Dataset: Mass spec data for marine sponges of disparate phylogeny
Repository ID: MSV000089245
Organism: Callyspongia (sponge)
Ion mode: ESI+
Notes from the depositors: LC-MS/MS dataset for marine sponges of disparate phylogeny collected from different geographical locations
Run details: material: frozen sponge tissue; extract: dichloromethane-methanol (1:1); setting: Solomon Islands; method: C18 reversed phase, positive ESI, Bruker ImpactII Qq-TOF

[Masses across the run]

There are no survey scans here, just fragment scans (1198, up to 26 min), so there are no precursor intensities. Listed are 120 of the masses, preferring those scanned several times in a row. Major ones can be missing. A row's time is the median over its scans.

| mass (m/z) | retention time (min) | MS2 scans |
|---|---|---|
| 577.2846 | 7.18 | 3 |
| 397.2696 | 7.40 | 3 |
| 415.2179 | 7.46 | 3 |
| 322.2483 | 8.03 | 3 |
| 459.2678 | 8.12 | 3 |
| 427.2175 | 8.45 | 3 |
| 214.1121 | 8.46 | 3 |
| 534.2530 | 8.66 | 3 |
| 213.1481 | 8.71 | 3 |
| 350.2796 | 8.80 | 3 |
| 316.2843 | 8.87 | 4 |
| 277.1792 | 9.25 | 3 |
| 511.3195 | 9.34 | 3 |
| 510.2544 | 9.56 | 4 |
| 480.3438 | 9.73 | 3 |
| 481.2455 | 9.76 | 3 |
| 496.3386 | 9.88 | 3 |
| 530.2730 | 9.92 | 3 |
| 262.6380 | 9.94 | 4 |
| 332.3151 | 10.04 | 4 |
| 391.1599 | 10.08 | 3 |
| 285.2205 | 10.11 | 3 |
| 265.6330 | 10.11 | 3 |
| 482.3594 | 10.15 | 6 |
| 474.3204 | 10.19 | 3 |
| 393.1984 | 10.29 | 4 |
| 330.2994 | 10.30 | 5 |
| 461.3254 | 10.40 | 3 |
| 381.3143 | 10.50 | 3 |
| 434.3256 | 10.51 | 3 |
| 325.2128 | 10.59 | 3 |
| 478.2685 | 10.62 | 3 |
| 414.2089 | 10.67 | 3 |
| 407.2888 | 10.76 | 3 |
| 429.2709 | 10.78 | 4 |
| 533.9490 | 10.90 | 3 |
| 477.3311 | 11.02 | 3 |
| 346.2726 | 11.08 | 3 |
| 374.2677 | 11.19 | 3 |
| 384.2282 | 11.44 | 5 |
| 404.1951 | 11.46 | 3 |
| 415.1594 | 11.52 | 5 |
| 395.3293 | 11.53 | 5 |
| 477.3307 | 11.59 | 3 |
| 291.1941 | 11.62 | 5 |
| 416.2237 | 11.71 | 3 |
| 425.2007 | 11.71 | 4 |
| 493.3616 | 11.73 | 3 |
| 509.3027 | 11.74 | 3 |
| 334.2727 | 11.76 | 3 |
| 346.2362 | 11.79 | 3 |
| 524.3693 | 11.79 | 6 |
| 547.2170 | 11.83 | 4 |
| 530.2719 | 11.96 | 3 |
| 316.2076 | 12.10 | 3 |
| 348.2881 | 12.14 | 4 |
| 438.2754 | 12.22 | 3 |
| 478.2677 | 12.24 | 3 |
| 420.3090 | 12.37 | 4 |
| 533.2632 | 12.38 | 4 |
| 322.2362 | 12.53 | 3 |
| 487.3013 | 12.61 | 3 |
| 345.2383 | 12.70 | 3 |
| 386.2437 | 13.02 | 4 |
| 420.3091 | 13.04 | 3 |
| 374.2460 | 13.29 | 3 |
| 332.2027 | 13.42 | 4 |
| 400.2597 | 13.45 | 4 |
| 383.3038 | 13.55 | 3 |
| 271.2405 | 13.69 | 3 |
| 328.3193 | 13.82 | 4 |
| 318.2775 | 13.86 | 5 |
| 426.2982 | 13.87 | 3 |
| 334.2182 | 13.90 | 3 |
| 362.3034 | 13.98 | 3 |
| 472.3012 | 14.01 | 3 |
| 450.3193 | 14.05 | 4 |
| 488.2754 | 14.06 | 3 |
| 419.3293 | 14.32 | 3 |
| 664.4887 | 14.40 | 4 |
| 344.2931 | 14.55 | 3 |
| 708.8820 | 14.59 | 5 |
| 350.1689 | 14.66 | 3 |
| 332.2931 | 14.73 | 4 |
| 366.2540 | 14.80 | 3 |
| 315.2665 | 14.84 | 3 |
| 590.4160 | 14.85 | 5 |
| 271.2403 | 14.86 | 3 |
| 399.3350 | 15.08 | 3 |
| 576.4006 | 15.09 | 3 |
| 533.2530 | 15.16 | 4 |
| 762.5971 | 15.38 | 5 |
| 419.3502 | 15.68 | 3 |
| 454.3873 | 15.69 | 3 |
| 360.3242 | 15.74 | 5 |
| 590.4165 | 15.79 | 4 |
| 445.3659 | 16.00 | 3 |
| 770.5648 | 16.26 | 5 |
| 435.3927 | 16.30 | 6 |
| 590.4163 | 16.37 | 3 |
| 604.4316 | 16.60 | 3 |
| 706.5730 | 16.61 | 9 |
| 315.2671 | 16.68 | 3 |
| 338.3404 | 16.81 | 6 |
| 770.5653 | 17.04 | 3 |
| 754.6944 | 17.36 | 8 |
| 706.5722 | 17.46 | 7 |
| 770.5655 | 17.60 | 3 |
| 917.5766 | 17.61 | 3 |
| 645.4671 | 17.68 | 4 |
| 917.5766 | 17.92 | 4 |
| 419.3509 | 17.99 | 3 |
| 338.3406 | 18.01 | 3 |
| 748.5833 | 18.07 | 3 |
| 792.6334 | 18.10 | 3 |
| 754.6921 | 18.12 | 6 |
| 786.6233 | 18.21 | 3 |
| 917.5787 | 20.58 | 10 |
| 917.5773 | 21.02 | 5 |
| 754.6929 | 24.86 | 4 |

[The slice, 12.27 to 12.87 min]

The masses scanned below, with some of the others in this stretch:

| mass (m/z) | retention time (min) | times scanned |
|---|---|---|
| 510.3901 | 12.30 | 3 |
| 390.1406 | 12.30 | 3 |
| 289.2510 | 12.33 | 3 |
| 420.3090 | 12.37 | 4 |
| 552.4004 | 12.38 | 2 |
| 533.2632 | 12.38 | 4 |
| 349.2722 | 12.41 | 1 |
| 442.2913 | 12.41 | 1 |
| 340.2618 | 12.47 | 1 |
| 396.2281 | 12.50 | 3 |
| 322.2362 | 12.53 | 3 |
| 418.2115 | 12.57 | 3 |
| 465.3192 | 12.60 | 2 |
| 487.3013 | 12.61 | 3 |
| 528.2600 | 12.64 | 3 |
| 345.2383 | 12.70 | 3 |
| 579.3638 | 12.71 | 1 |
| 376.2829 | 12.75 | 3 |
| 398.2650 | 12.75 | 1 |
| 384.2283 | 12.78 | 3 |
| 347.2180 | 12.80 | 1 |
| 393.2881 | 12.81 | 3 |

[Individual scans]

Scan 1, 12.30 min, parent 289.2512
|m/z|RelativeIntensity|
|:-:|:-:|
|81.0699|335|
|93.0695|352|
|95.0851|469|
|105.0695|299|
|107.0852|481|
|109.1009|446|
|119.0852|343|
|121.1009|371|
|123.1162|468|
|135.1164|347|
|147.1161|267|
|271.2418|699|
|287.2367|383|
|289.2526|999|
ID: The ion is C20H33O+.
Peak assignments:
289.2526: precursor
271.2418: C20H31+
147.1161: C11H15+
135.1164: C10H15+
123.1162: C9H15+
121.1009: C9H13+
119.0852: C9H11+
109.1009: C8H13+
107.0852: C8H11+
105.0695: C8H9+
95.0851: C7H11+
93.0695: C7H9+
81.0699: C6H9+

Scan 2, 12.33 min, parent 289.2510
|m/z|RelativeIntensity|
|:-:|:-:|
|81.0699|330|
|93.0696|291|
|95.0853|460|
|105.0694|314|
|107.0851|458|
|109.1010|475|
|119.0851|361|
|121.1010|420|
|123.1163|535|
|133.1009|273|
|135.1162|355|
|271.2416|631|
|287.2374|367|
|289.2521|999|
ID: The ion is C20H33O+. Likely class: Prenol lipids.
Peak assignments:
289.2521: precursor
271.2416: C20H31+
135.1162: C10H15+
133.1009: C10H13+
123.1163: C9H15+
121.1010: C9H13+
119.0851: C9H11+
109.1010: C8H13+
107.0851: C8H11+
105.0694: C8H9+
95.0853: C7H11+
93.0696: C7H9+
81.0699: C6H9+

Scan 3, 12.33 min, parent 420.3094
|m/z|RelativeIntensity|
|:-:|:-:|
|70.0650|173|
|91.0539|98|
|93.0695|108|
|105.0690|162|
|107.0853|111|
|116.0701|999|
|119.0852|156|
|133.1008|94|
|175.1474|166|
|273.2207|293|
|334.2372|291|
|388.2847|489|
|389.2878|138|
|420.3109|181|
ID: C25H42NO4+; most likely C25H41NO4 as [M+H]+. No structure assigned.
Peak assignments:
420.3109: precursor
388.2847: C24H38NO3+
334.2372: C20H32NO3+
273.2207: C19H29O+
175.1474: C13H19+
133.1008: C10H13+
119.0852: C9H11+
116.0701: C5H10NO2+
107.0853: C8H11+
105.0690: C8H9+
93.0695: C7H9+
91.0539: C7H7+
70.0650: C4H8N+

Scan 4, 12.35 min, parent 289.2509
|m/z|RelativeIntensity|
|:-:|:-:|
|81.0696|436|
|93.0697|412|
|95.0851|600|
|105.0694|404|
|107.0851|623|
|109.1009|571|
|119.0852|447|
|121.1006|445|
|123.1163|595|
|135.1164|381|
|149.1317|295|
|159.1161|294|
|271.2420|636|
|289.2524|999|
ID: The ion is C20H33O+.
Peak assignments:
289.2524: precursor
271.2420: C20H31+
159.1161: C12H15+
149.1317: C11H17+
135.1164: C10H15+
123.1163: C9H15+
121.1006: C9H13+
119.0852: C9H11+
109.1009: C8H13+
107.0851: C8H11+
105.0694: C8H9+
95.0851: C7H11+
93.0697: C7H9+
81.0696: C6H9+

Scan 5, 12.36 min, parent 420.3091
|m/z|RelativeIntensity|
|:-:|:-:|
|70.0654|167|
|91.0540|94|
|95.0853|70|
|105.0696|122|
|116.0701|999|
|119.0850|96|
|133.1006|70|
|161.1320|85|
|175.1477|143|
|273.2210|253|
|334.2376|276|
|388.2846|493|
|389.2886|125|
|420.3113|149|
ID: C25H42NO4+; most likely C25H41NO4 as [M+H]+. No structure assigned.
Peak assignments:
420.3113: precursor
388.2846: C24H38NO3+
334.2376: C20H32NO3+
273.2210: C19H29O+
175.1477: C13H19+
161.1320: C12H17+
133.1006: C10H13+
119.0850: C9H11+
116.0701: C5H10NO2+
105.0696: C8H9+
95.0853: C7H11+
91.0540: C7H7+
70.0654: C4H8N+

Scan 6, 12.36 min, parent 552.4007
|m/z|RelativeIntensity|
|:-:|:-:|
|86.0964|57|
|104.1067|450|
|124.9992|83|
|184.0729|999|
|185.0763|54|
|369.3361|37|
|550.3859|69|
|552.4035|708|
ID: LPC 20:0, C28H58NO7P, [M+H]+; lysophosphatidylcholine by its class-specific fragments.
Peak assignments:
552.4035: precursor
184.0729: C5H15NO4P+
124.9992: C2H6O4P+
104.1067: C5H14NO+
86.0964: C5H12N+

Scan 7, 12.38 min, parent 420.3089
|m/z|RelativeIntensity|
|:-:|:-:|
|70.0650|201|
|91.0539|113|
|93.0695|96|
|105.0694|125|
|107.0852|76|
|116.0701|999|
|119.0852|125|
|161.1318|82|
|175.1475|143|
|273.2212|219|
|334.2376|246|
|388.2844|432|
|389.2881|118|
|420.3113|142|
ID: C25H42NO4+; most likely C25H41NO4 as [M+H]+. No structure assigned.
Peak assignments:
420.3113: precursor
388.2844: C24H38NO3+
334.2376: C20H32NO3+
273.2212: C19H29O+
175.1475: C13H19+
161.1318: C12H17+
119.0852: C9H11+
116.0701: C5H10NO2+
107.0852: C8H11+
105.0694: C8H9+
93.0695: C7H9+
91.0539: C7H7+
70.0650: C4H8N+

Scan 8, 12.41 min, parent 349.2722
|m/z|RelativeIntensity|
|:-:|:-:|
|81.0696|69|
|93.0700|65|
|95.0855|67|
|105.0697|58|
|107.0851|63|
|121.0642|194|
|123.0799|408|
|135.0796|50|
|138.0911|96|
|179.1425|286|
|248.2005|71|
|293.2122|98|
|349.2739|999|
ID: C22H37O3+; most likely C22H36O3 as [M+H]+. No structure assigned.
Peak assignments:
349.2739: precursor
179.1425: C12H19O+
135.0796: C9H11O+
123.0799: C8H11O+
121.0642: C8H9O+
107.0851: C8H11+
105.0697: C8H9+
95.0855: C7H11+
93.0700: C7H9+
81.0696: C6H9+
Structure candidates for C22H36O3 [M+H]+, most likely first:
0.19 12,15-Epoxy-13,14-dimethyleicosa-10,12,14-trienoic acid, CCCCCc1oc(C=CCCCCCCCCC(=O)O)c(C)c1C
0.81 something else

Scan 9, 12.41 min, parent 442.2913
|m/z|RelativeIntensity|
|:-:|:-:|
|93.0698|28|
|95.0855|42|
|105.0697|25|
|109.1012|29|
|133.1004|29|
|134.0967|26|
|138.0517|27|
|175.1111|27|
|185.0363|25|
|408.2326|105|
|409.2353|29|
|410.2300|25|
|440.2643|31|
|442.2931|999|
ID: Comes out with scan 3, and the two masses fit one molecule, C25H41NO4, as [M+H]+ there and [M+Na]+ here. From this scan alone: Small ions: 134.0967 C9H12N+, 133.1004 C10H13+, 109.1012 C8H13+, 105.0697 C8H9+, 95.0855 C7H11+, 93.0698 C7H9+.

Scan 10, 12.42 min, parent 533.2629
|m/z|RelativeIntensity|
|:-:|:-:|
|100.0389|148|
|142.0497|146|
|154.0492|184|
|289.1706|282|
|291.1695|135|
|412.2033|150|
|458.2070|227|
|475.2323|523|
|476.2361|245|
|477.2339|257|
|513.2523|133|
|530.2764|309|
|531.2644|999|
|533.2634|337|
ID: Small ions: 142.0497 C6H8NO3+, 100.0389 C4H6NO2+.

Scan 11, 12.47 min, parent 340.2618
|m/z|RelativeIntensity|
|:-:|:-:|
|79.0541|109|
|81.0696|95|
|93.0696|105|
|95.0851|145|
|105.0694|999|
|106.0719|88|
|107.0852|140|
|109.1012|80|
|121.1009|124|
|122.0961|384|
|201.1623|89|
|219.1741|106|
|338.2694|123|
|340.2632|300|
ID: C23H34NO+; most likely C23H33NO as [M+H]+. No structure assigned.
Peak assignments:
340.2632: precursor
219.1741: C15H23O+
201.1623: C15H21+
122.0961: C8H12N+
121.1009: C9H13+
109.1012: C8H13+
107.0852: C8H11+
105.0694: C8H9+
95.0851: C7H11+
93.0696: C7H9+
81.0696: C6H9+
79.0541: C6H7+

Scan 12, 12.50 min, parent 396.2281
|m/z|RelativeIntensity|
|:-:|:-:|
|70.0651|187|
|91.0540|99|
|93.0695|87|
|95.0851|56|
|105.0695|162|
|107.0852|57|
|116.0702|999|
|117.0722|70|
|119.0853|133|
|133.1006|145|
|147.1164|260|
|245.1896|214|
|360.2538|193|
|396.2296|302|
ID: Ranked ion formulas (unconfirmed): C21H35NO4P+, score 0.53. Under C21H35NO4P+: assigned ions: 245.1896 C17H25O+, 147.1164 C11H15+, 133.1006 C10H13+, 119.0853 C9H11+, 107.0852 C8H11+, 105.0695 C8H9+, 95.0851 C7H11+, 93.0695 C7H9+, 91.0540 C7H7+, 70.0651 C4H8N+.

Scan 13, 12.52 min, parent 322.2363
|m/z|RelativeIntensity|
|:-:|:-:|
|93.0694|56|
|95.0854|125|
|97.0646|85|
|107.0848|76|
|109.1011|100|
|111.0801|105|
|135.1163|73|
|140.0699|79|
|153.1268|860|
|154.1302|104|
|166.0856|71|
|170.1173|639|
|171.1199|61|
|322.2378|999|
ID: The ion is C19H32NO3+.
Peak assignments:
322.2378: precursor
170.1173: C9H16NO2+
166.0856: C9H12NO2+
153.1268: C10H17O+
140.0699: C7H10NO2+
135.1163: C10H15+
111.0801: C7H11O+
109.1011: C8H13+
107.0848: C8H11+
97.0646: C6H9O+
95.0854: C7H11+
93.0694: C7H9+

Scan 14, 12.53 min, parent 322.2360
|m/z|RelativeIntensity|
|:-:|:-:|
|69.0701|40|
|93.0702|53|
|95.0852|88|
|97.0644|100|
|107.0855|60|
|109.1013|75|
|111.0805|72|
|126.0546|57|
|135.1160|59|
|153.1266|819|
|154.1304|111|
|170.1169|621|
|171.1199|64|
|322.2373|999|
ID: The ion is C19H32NO3+.
Peak assignments:
322.2373: precursor
170.1169: C9H16NO2+
153.1266: C10H17O+
135.1160: C10H15+
126.0546: C6H8NO2+
111.0805: C7H11O+
109.1013: C8H13+
107.0855: C8H11+
97.0644: C6H9O+
95.0852: C7H11+
93.0702: C7H9+
69.0701: C5H9+

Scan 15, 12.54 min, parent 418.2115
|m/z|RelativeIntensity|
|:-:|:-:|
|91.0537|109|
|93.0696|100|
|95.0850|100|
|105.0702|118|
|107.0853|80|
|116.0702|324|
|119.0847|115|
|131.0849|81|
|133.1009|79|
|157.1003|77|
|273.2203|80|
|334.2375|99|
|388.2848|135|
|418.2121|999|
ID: Small ions: 157.1003 C12H13+, 133.1009 C10H13+, 131.0849 C10H11+, 119.0847 C9H11+, 116.0702 C5H10NO2+, 107.0853 C8H11+, 105.0702 C8H9+, 95.0850 C7H11+, 93.0696 C7H9+, 91.0537 C7H7+. Commonly read as 91.0537 (benzyl or tropylium), though other structures fit.

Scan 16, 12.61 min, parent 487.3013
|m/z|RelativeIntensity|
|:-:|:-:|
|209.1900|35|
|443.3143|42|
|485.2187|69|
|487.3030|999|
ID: Tentative composition C27H44NaO6+. A better scan would help confirm this.
Peak assignments:
487.3030: precursor
443.3143: C26H44NaO4+
209.1900: C14H25O+

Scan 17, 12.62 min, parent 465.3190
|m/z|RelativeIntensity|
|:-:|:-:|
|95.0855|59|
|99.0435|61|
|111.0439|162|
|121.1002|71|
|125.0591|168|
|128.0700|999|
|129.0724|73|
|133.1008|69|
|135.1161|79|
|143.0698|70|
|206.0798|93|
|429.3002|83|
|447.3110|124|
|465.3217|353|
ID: Tentative composition C27H45O6+. This ion alone may not settle the call. Some main peaks are unassigned, so the spectrum may be mixed.

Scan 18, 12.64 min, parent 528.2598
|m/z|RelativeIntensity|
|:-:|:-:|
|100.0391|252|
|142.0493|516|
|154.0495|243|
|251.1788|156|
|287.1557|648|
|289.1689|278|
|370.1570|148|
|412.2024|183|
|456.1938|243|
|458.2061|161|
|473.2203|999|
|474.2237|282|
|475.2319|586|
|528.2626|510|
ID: Small ions: 154.0495 C7H8NO3+, 142.0493 C6H8NO3+, 100.0391 C4H6NO2+.

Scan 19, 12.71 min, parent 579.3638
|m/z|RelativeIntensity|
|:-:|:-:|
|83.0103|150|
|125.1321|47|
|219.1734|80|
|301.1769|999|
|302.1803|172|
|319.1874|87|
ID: The ion is C34H52NaO6+.
Peak assignments:
301.1769: C17H26NaO3+
219.1734: C15H23O+
125.1321: C9H17+
83.0103: C2H4NaO2+

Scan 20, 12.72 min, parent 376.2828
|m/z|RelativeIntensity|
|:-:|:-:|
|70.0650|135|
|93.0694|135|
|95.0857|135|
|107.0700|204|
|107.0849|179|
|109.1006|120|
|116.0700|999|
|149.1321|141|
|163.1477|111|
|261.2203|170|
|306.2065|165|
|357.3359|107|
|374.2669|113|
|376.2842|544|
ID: C23H38NO3+; most likely C23H37NO3 as [M+H]+. No structure assigned.
Peak assignments:
376.2842: precursor
306.2065: C18H28NO3+
261.2203: C18H29O+
163.1477: C12H19+
149.1321: C11H17+
116.0700: C5H10NO2+
109.1006: C8H13+
107.0849: C8H11+
107.0700: C4H11O3+
95.0857: C7H11+
93.0694: C7H9+
70.0650: C4H8N+

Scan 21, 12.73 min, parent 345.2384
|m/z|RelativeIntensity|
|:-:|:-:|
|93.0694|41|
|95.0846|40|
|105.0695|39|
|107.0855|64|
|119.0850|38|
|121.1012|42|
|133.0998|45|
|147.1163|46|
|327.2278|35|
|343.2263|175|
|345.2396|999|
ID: Tentative composition C20H34NaO3+.
Peak assignments:
345.2396: precursor
327.2278: C20H32NaO2+
147.1163: C11H15+
133.0998: C10H13+
121.1012: C9H13+
119.0850: C9H11+
107.0855: C8H11+
105.0695: C8H9+
95.0846: C7H11+
93.0694: C7H9+

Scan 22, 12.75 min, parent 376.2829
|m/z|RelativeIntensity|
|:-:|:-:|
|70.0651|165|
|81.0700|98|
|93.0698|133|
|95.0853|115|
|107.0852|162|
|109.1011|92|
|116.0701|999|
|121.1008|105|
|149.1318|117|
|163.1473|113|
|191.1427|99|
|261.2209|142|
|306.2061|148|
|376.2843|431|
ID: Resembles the [M+H]+ spectrum of FA 18:3 amide of leucine (m/z 392.3159); the precursor differs by -CH4. So [M+H]+ of C23H37NO3. Treat the relationship as a lead only.
Peak assignments:
376.2843: precursor
261.2209: C18H29O+
163.1473: C12H19+
149.1318: C11H17+
121.1008: C9H13+
116.0701: C5H10NO2+
109.1011: C8H13+
107.0852: C8H11+
95.0853: C7H11+
93.0698: C7H9+
81.0700: C6H9+
70.0651: C4H8N+

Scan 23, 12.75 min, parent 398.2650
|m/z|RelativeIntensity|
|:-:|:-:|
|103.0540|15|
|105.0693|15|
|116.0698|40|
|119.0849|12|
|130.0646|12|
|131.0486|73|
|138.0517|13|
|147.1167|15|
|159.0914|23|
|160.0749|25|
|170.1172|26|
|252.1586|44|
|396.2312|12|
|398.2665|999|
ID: Appears at about the same time as scan 20, and the two masses fit one molecule, C23H37NO3, as [M+H]+ there and [M+Na]+ here. That would make the ion C23H37NNaO3+.
Peak assignments:
398.2665: precursor
252.1586: C14H22NO3+
170.1172: C9H16NO2+
160.0749: C10H10NO+
147.1167: C11H15+
138.0517: C5H9NNaO2+
131.0486: C9H7O+
130.0646: C9H8N+
119.0849: C9H11+
116.0698: C5H10NO2+
105.0693: C8H9+
103.0540: C8H7+

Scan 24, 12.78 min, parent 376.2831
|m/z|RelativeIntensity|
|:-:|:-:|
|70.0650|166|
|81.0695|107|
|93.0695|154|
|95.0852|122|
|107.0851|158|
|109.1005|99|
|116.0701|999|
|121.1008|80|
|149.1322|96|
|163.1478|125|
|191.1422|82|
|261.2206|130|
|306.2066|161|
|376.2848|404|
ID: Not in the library, but it fragments like FA 18:3 amide of leucine offset by -16.0313 = -CH4. So [M+H]+ of C23H37NO3. The scaffold is a hypothesis.
Peak assignments:
376.2848: precursor
261.2206: C18H29O+
163.1478: C12H19+
149.1322: C11H17+
121.1008: C9H13+
116.0701: C5H10NO2+
109.1005: C8H13+
107.0851: C8H11+
95.0852: C7H11+
93.0695: C7H9+
81.0695: C6H9+
70.0650: C4H8N+

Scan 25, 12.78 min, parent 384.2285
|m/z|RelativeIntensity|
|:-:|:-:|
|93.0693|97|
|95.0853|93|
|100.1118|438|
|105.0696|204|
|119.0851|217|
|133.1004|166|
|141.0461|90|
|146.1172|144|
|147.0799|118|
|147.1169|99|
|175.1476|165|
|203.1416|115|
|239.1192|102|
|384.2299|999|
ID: Small ions: 147.1169 C11H15+, 133.1004 C10H13+, 119.0851 C9H11+, 105.0696 C8H9+, 100.1118 C6H14N+, 95.0853 C7H11+, 93.0693 C7H9+. Ranked ion formulas (unconfirmed): C20H35NO4P+, score 0.18.

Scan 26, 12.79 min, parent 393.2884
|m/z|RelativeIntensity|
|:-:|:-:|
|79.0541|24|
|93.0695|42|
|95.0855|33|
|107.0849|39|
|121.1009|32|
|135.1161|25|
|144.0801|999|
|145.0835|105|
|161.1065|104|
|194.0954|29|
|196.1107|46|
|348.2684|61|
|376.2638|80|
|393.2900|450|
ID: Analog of FA 16:1 amide of tryptamine; mass difference -4.0313, -H4. That gives C26H36N2O ([M+H]+). Most simply four fewer hydrogens (two more double bonds or rings), position undetermined. The scaffold is a hypothesis.
Peak assignments:
393.2900: precursor
376.2638: C26H34NO+
161.1065: C10H13N2+
144.0801: C10H10N+
135.1161: C10H15+
121.1009: C9H13+
107.0849: C8H11+
95.0855: C7H11+
93.0695: C7H9+
79.0541: C6H7+

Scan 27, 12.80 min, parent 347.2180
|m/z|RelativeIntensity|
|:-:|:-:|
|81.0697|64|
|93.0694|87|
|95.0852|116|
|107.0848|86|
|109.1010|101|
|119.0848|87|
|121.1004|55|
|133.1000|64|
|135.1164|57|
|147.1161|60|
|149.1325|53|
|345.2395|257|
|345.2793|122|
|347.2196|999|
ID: Tentative composition C19H32NaO4+. This spectrum alone may not be enough to confirm it.
Peak assignments:
347.2196: precursor
149.1325: C11H17+
147.1161: C11H15+
135.1164: C10H15+
133.1000: C10H13+
121.1004: C9H13+
119.0848: C9H11+
109.1010: C8H13+
107.0848: C8H11+
95.0852: C7H11+
93.0694: C7H9+
81.0697: C6H9+

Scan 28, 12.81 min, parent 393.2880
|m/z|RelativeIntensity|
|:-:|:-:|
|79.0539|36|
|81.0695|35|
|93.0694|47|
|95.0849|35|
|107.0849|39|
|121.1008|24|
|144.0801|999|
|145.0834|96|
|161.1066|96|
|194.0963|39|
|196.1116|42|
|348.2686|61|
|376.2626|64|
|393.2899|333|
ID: C26H37N2O+; most likely C26H36N2O as [M+H]+. No structure assigned.
Peak assignments:
393.2899: precursor
376.2626: C26H34NO+
348.2686: C25H34N+
196.1116: C14H14N+
161.1066: C10H13N2+
144.0801: C10H10N+
93.0694: C7H9+

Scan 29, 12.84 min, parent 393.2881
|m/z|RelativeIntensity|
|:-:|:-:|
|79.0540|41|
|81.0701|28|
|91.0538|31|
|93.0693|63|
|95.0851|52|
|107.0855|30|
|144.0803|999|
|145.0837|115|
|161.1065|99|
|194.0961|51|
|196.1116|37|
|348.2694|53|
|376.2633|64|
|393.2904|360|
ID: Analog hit: FA 16:1 amide of tryptamine | [M+H]+ | delta -4.0313 | -H4. Ion C26H37N2O+, neutral C26H36N2O. The formula is firmer than the structure.
Peak assignments:
393.2904: precursor
376.2633: C26H34NO+
161.1065: C10H13N2+
144.0803: C10H10N+
107.0855: C8H11+
95.0851: C7H11+
93.0693: C7H9+
91.0538: C7H7+
81.0701: C6H9+
79.0540: C6H7+

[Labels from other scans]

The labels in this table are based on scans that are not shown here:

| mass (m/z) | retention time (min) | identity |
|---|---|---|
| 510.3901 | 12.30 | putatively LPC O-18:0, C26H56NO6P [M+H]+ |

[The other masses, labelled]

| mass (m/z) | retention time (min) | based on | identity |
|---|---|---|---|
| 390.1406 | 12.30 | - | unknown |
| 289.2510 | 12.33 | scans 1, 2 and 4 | C20H33O+ |
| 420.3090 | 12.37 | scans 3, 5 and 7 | probably C25H41NO4 [M+H]+ |
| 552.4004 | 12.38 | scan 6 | LPC 20:0, C28H58NO7P [M+H]+ |
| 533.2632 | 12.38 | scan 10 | unknown |
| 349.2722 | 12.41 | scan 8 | probably C22H36O3 [M+H]+ |
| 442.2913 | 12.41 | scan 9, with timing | probably [M+Na]+ of the molecule that gives 420.3090 (C25H41NO4) |
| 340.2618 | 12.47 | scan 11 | probably C23H33NO [M+H]+ |
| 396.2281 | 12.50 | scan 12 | unknown |
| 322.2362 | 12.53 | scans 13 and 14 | C19H32NO3+ |
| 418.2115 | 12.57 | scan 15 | unknown |
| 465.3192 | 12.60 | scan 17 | tentatively C27H45O6+ (the spectrum may be mixed) |
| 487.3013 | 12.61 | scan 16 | tentatively C27H44NaO6+ |
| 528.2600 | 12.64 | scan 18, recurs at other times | unknown (perhaps background, or a peak's tail) |
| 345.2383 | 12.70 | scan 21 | tentatively C20H34NaO3+ |
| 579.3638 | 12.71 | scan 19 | C34H52NaO6+ |
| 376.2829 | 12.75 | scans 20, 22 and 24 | probably C23H37NO3 [M+H]+ |
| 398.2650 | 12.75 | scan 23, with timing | probably [M+Na]+ of the molecule that gives 376.2829 (C23H37NO3) |
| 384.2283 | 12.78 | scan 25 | unknown |
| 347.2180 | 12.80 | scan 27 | tentatively C19H32NaO4+ |
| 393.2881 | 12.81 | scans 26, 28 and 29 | probably C26H36N2O [M+H]+ |

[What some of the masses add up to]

- At 12.37 min, 2 masses probably come from one molecule, C25H41NO4: 420.3090 [M+H]+ and 442.2913 [M+Na]+.
- At 12.75 min, 2 masses probably come from one molecule, C23H37NO3: 376.2829 [M+H]+ and 398.2650 [M+Na]+.